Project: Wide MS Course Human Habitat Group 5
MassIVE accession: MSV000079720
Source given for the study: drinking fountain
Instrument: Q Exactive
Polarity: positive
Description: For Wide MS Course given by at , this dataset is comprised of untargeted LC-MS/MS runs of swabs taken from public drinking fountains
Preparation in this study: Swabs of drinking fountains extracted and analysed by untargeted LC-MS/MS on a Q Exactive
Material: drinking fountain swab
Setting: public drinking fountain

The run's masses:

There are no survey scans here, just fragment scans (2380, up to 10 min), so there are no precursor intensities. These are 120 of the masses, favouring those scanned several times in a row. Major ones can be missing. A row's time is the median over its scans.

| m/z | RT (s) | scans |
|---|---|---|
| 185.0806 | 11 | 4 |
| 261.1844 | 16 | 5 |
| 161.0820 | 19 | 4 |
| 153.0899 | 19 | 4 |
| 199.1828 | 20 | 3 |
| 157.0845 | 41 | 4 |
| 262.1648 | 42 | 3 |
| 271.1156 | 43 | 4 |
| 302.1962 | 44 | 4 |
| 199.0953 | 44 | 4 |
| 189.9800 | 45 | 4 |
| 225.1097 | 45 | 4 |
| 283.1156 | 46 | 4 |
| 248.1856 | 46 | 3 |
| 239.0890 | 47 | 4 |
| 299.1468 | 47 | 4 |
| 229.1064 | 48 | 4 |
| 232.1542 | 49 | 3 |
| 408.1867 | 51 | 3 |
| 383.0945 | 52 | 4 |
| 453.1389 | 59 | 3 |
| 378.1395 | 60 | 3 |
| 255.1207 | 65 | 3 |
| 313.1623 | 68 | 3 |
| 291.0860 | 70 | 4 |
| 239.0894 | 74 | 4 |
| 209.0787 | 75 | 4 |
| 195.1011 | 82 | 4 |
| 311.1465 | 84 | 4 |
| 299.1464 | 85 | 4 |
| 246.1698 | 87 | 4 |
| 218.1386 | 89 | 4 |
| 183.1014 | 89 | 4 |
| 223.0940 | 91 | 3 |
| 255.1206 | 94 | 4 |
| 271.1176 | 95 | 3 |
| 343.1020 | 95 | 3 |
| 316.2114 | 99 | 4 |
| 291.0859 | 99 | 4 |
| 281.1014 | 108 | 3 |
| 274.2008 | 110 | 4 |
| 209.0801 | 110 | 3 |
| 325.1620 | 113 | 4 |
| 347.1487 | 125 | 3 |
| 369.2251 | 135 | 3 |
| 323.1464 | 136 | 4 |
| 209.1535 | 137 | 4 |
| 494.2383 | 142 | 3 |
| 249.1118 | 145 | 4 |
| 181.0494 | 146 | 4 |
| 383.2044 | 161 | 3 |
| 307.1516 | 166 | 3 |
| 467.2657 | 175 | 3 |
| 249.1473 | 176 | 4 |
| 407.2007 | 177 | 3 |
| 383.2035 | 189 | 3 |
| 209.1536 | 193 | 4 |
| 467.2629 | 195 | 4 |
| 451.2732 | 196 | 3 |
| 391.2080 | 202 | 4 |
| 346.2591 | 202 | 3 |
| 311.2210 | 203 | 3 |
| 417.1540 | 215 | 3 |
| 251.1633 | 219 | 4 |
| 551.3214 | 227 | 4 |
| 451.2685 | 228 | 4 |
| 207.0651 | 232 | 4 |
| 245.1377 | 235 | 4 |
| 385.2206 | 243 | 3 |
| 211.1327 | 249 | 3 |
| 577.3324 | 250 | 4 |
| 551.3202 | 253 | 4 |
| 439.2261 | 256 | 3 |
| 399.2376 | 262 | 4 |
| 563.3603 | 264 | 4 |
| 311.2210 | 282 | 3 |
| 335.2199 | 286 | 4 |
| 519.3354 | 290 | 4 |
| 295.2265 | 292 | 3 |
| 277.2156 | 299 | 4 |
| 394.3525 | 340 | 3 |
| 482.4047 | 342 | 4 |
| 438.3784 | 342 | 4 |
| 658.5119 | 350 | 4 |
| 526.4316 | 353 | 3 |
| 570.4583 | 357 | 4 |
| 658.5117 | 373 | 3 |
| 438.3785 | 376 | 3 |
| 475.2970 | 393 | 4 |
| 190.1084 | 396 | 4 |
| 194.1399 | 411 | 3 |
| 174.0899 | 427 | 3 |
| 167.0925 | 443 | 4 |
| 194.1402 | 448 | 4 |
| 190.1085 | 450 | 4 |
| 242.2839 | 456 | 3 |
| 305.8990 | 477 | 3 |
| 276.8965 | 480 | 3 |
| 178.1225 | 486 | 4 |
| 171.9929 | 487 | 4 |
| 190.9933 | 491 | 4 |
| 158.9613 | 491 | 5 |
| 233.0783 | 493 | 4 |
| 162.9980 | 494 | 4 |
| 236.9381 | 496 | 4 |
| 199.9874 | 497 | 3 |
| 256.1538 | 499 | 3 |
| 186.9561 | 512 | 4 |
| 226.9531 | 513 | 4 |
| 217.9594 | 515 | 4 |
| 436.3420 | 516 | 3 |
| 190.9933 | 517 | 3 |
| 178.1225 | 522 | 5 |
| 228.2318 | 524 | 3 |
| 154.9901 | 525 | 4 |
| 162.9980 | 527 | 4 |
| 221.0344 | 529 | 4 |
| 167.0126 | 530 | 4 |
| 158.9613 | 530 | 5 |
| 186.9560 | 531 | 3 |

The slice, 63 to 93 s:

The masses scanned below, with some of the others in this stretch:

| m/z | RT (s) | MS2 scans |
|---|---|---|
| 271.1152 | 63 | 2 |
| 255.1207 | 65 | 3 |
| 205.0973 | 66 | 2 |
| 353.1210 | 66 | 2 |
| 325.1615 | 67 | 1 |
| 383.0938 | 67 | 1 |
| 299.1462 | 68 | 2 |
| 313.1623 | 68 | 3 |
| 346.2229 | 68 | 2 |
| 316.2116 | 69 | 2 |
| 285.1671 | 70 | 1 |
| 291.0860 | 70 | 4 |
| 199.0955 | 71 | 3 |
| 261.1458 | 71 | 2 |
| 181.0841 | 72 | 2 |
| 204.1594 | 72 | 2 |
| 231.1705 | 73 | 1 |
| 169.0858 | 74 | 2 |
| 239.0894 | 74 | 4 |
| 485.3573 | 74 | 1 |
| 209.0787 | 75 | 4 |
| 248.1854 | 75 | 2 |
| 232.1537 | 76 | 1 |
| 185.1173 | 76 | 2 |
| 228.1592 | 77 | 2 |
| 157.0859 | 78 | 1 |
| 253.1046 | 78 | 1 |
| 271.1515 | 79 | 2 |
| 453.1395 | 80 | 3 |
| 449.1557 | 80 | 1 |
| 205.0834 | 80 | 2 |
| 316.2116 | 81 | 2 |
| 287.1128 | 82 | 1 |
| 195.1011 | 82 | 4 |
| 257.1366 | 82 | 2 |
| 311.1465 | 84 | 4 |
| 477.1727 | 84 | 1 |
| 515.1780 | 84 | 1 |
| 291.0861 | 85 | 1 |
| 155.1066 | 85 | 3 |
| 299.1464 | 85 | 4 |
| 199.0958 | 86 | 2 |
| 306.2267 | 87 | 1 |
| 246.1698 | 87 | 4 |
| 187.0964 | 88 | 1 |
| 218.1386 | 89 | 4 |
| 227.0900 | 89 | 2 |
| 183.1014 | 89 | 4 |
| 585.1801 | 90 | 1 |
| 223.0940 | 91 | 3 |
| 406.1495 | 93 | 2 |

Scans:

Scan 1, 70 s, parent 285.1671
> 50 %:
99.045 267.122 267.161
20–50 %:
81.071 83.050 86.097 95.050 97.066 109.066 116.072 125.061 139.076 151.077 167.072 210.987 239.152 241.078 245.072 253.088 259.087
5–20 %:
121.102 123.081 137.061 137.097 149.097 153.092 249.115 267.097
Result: No annotation.

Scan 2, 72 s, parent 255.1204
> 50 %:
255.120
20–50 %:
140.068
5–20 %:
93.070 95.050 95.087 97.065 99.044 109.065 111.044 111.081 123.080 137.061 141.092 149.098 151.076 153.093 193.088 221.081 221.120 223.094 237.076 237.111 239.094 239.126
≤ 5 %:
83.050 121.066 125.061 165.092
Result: Ion formula probably C11H20NaO5+. This spectrum alone may not be enough to confirm it.

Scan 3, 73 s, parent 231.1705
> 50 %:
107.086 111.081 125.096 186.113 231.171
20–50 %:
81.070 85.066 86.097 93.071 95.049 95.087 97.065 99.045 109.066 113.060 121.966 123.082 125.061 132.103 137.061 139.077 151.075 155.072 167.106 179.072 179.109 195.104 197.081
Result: Composition C11H23N2O3+; not identified further. A better scan would help confirm this.

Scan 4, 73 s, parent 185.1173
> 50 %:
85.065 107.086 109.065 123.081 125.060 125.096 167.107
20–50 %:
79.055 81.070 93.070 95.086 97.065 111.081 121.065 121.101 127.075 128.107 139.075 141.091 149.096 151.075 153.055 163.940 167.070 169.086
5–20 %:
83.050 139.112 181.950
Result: C10H17O3+; most likely C10H16O3 as [M+H]+. No structure assigned. Estimated probability 0.89.
Ranked candidates for C10H16O3 [M+H]+:
3-isopropenyl-6-oxoheptanoic acid, C=C(C)C(CCC(C)=O)CC(=O)O 14%
something else 86%
Annotated peaks:
79.055 C6H7+
81.070 C6H9+
83.050 C5H7O+
85.065 C5H9O+
93.070 C7H9+ (loss of C3H8O3)
95.086 C7H11+ (loss of C3H6O3)
97.065 C6H9O+ (loss of C4H8O2)
107.086 C8H11+ (loss of C2H6O3)
109.065 C7H9O+ (loss of C3H8O2)
111.081 C7H11O+ (loss of C3H6O2)
121.065 C8H9O+
125.060 C7H9O2+ (loss of C3H8O)
127.075 C7H11O2+ (loss of C3H6O)
139.075 C8H11O2+ (loss of C2H6O)
139.112 C9H15O+ (loss of CH2O2)
141.091 C8H13O2+ (loss of C2H4O)
151.075 C9H11O2+
167.107 C10H15O2+ (loss of H2O)
169.086 C9H13O3+ (loss of CH4)

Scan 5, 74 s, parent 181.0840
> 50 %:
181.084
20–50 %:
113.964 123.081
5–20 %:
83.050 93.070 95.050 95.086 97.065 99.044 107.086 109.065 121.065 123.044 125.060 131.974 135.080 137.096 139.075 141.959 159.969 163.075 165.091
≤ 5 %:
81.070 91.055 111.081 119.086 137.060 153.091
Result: Ion formula probably C8H14NaO3+. This spectrum alone may not be enough to confirm it. Estimated probability 0.68.
Annotated peaks:
81.070 C6H9+
83.050 C5H7O+ (loss of C3H7NaO2)
91.055 C7H7+
93.070 C7H9+
95.050 C6H7O+
95.086 C7H11+ (loss of CH3NaO3)
97.065 C6H9O+ (loss of C2H5NaO2)
99.044 C5H7O2+ (loss of C3H7NaO)
107.086 C8H11+
109.065 C7H9O+
111.081 C7H11O+ (loss of CH3NaO2)
121.065 C8H9O+
125.060 C7H9O2+
139.075 C8H11O2+
181.084 precursor

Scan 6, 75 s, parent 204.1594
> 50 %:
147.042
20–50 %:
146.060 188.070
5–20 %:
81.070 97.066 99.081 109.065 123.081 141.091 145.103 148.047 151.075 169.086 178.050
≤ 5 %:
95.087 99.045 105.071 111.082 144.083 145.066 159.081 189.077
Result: Ion formula probably C10H22NO3+. This spectrum alone may not be enough to confirm it. Much of the strong signal is not assigned to this ion.

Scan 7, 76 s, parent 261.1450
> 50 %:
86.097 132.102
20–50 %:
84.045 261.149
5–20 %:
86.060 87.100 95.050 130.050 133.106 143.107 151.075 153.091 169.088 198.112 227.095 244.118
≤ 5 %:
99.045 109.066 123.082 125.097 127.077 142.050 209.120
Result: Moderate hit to gamma-Glutamylleucine, CC(C)CC(NC(=O)CCC(N)C(=O)O)C(=O)O; C11H20N2O5 as [M+H]+. The formula is firmer than the structure. (Organic acids and derivatives / Carboxylic acids and derivatives).
Annotated peaks:
84.045 C4H6NO+
86.060 C4H8NO+
86.097 C5H12N+
130.050 C5H8NO3+
132.102 C6H14NO2+
142.050 C6H8NO3+
198.112 C10H16NO3+ (loss of CH5NO2)
244.118 C11H18NO5+ (loss of NH3)

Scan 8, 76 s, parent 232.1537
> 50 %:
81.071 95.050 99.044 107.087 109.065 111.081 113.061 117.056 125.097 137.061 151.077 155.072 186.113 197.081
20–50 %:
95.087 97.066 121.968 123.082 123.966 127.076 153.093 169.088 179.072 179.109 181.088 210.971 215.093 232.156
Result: Composition C11H22NO4+; not identified further.

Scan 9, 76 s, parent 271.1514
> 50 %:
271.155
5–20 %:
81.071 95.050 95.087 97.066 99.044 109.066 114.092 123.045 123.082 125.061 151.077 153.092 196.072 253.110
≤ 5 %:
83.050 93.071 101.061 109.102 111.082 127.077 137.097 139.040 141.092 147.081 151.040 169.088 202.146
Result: Likely inorganic or metal-containing ion. A better scan would help confirm this. Estimated probability 0.78.

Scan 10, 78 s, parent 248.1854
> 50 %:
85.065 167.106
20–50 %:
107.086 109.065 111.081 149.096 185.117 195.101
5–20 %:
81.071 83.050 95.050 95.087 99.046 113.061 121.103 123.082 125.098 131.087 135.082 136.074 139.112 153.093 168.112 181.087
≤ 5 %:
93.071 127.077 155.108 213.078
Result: C12H26NO4+; most likely C12H22O4 as [M+NH4]+. No structure assigned. Estimated probability 0.84.
Annotated peaks:
85.065 C5H9O+
93.071 C7H9+
107.086 C8H11+
109.065 C7H9O+
111.081 C7H11O+
139.112 C9H15O+
167.106 C10H15O2+
185.117 C10H17O3+

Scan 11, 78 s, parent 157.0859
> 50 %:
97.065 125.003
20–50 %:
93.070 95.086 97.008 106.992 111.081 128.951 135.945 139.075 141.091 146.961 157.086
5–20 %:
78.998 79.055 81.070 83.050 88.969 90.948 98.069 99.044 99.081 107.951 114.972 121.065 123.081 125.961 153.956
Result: C8H13O3+; most likely C8H12O3 as [M+H]+. No structure assigned.

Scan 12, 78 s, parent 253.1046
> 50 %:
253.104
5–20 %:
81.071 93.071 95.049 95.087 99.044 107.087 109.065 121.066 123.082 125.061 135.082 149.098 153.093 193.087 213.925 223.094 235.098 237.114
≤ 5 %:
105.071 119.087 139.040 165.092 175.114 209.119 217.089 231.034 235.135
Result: Ion formula probably C11H18NaO5+.

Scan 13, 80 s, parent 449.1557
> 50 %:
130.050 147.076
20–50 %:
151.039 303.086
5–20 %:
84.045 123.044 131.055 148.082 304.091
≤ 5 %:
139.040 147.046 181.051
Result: C21H25N2O9+; most likely C21H24N2O9 as [M+H]+. No structure assigned. Estimated probability 0.88.
Ranked candidates for C21H24N2O9 [M+H]+:
NC(=O)CCC(NCc1c(O)cc(O)c2c1OC(c1ccc(O)c(O)c1)C(O)C2)C(=O)O (in silico) 15%
something else 85%
Annotated peaks:
84.045 C4H6NO+
123.044 C7H7O2+
130.050 C5H8NO3+
147.076 C5H11N2O3+
151.039 C8H7O3+
303.086 C16H15O6+

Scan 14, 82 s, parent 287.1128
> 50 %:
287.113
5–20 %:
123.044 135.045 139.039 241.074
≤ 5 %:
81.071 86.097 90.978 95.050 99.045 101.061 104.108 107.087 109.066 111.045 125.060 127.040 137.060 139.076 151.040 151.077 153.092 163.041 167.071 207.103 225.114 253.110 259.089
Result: Neutral losses: C6H10O5 to 125.060. Fragments with one fitting formula: 139.039 C7H7O3+, 137.060 C8H9O2+, 125.060 C7H9O2+, 123.044 C7H7O2+, 86.097 C5H12N+.

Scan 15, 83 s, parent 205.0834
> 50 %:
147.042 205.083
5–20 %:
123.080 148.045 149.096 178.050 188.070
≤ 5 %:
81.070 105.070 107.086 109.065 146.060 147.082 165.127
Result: Ion formula probably C10H14NaO3+. A better scan would help confirm this. Estimated probability 0.80.
Annotated peaks:
81.070 C6H9+
105.070 C8H9+
107.086 C8H11+ (loss of C2H3NaO3)
109.065 C7H9O+ (loss of C3H5NaO2)
147.042 C7H8NaO2+ (loss of C3H6O)
205.083 precursor

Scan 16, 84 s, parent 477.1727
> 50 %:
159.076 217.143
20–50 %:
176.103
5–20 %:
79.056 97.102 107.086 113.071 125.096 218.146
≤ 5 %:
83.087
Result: Fragments with one fitting formula: 159.076 C6H11N2O3+, 113.071 C5H9N2O+, 107.086 C8H11+, 97.102 C7H13+.

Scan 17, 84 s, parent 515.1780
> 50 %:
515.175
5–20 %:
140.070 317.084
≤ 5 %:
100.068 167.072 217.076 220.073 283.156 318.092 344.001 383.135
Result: Formula only (level 4): ion C21H31ClF3N2O7+; adduct uncertain.
Annotated peaks:
140.070 C7H10NO2+
167.072 C6H12FO4+
220.073 C9H15ClNO3+
283.156 C12H24FO6+
344.001 C10H8ClF3N2O6+•
383.135 C16H23ClF3N2O3+
515.175 precursor

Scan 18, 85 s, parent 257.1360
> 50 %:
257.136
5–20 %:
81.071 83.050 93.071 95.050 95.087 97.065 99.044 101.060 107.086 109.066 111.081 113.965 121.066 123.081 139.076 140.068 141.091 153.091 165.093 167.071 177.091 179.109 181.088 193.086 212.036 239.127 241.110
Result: Neutral losses: H2O to 239.127. Fragments with one fitting formula: 107.086 C8H11+, 101.060 C5H9O2+.

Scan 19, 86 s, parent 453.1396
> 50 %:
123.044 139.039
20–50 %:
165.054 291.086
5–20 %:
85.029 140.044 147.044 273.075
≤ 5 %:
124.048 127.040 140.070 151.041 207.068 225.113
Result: Tentatively Catechin 7-O-glucopyranoside, OCC1OC(Oc2cc(O)c3c(c2)OC(c2ccc(O)c(O)c2)C(O)C3)C(O)C(O)C1O or a related isomer (C21H24O11, [M+H]+). Estimated probability 0.50. Likely class: Flavonoids.
Annotated peaks:
85.029 C4H5O2+
123.044 C7H7O2+
139.039 C7H7O3+
147.044 C9H7O2+
165.054 C9H9O3+
225.113 C12H17O4+
273.075 C15H13O5+
291.086 C15H15O6+

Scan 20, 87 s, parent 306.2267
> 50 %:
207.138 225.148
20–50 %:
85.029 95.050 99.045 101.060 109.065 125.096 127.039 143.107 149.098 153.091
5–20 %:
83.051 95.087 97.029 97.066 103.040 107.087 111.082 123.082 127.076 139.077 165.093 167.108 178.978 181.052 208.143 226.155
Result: Ion formula probably C15H32NO5+. This spectrum alone may not be enough to confirm it. Estimated probability 0.51.
Annotated peaks:
85.029 C4H5O2+
95.050 C6H7O+
101.060 C5H9O2+
109.065 C7H9O+
127.039 C6H7O3+
143.107 C8H15O2+
207.138 C13H19O2+
225.148 C13H21O3+

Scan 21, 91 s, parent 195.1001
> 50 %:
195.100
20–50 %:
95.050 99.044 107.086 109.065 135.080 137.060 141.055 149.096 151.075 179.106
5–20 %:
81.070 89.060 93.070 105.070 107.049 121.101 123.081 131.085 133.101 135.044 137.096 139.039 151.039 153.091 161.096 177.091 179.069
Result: Neutral losses: H2O to 177.091, C4H8 to 139.039. Fragments with one fitting formula: 141.055 C7H9O3+, 139.039 C7H7O3+, 137.096 C9H13O+, 131.085 C10H11+, 109.065 C7H9O+, 107.086 C8H11+, 107.049 C7H7O+, 105.070 C8H9+, 99.044 C5H7O2+, 95.050 C6H7O+, 93.070 C7H9+, 89.060 C4H9O2+, 81.070 C6H9+.

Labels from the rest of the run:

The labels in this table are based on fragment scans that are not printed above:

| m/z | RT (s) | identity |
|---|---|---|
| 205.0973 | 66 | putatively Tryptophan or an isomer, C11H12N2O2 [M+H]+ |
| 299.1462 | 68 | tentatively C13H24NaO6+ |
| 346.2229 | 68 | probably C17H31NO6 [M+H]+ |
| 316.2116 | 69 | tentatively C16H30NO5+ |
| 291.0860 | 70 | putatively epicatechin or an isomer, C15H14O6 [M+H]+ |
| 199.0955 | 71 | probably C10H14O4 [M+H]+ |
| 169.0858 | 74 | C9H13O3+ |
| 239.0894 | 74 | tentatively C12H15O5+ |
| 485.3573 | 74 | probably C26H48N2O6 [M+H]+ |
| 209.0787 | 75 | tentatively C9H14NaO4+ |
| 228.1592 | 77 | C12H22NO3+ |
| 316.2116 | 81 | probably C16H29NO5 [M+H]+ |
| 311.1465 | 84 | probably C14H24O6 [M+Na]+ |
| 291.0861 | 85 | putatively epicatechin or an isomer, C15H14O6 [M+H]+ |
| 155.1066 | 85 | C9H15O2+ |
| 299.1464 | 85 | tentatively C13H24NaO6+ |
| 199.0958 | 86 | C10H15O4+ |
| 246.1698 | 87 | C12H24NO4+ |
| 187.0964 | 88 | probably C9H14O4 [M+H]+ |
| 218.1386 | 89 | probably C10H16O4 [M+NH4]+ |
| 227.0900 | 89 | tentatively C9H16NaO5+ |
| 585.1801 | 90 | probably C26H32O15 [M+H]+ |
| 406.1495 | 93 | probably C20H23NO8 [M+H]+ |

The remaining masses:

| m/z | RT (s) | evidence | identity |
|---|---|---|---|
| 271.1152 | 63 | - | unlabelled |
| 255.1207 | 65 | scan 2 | tentatively C11H20NaO5+ |
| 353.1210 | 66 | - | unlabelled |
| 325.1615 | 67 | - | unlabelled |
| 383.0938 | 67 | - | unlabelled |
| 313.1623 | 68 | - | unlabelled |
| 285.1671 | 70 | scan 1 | unlabelled |
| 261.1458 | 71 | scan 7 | tentatively gamma-Glutamylleucine or an isomer, C11H20N2O5 [M+H]+ |
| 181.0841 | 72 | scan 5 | tentatively C8H14NaO3+ |
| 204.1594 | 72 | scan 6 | tentatively C10H22NO3+ (the spectrum may be mixed) |
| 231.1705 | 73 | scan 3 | probably C11H23N2O3+ |
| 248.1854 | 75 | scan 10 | probably C12H22O4 [M+NH4]+ |
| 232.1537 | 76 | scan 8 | probably C11H22NO4+ |
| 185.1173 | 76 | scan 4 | probably C10H16O3 [M+H]+ |
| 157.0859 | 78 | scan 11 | probably C8H12O3 [M+H]+ |
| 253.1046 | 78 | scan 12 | tentatively C11H18NaO5+ |
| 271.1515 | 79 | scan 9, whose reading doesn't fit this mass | unlabelled |
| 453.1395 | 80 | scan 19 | tentatively Catechin 7-O-glucopyranoside or an isomer, C21H24O11 [M+H]+ |
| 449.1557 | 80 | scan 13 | probably C21H24N2O9 [M+H]+ |
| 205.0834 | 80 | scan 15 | tentatively C10H14NaO3+ |
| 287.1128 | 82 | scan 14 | unlabelled |
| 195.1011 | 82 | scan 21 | unlabelled |
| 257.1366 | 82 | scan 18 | unlabelled |
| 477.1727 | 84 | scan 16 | unlabelled |
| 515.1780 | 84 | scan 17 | C21H31ClF3N2O7+ |
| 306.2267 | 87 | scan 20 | tentatively C15H32NO5+ |
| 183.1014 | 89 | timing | probably [M+H-H2O]+ of the molecule that gives 218.1386 (C10H16O4) |
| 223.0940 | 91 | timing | probably [M+Na]+ of the molecule that gives 218.1386 (C10H16O4) |

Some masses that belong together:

- At 89 s, 3 masses probably come from one molecule, C10H16O4: 218.1386 [M+NH4]+, 223.0940 [M+Na]+ and 183.1014 [M+H-H2O]+.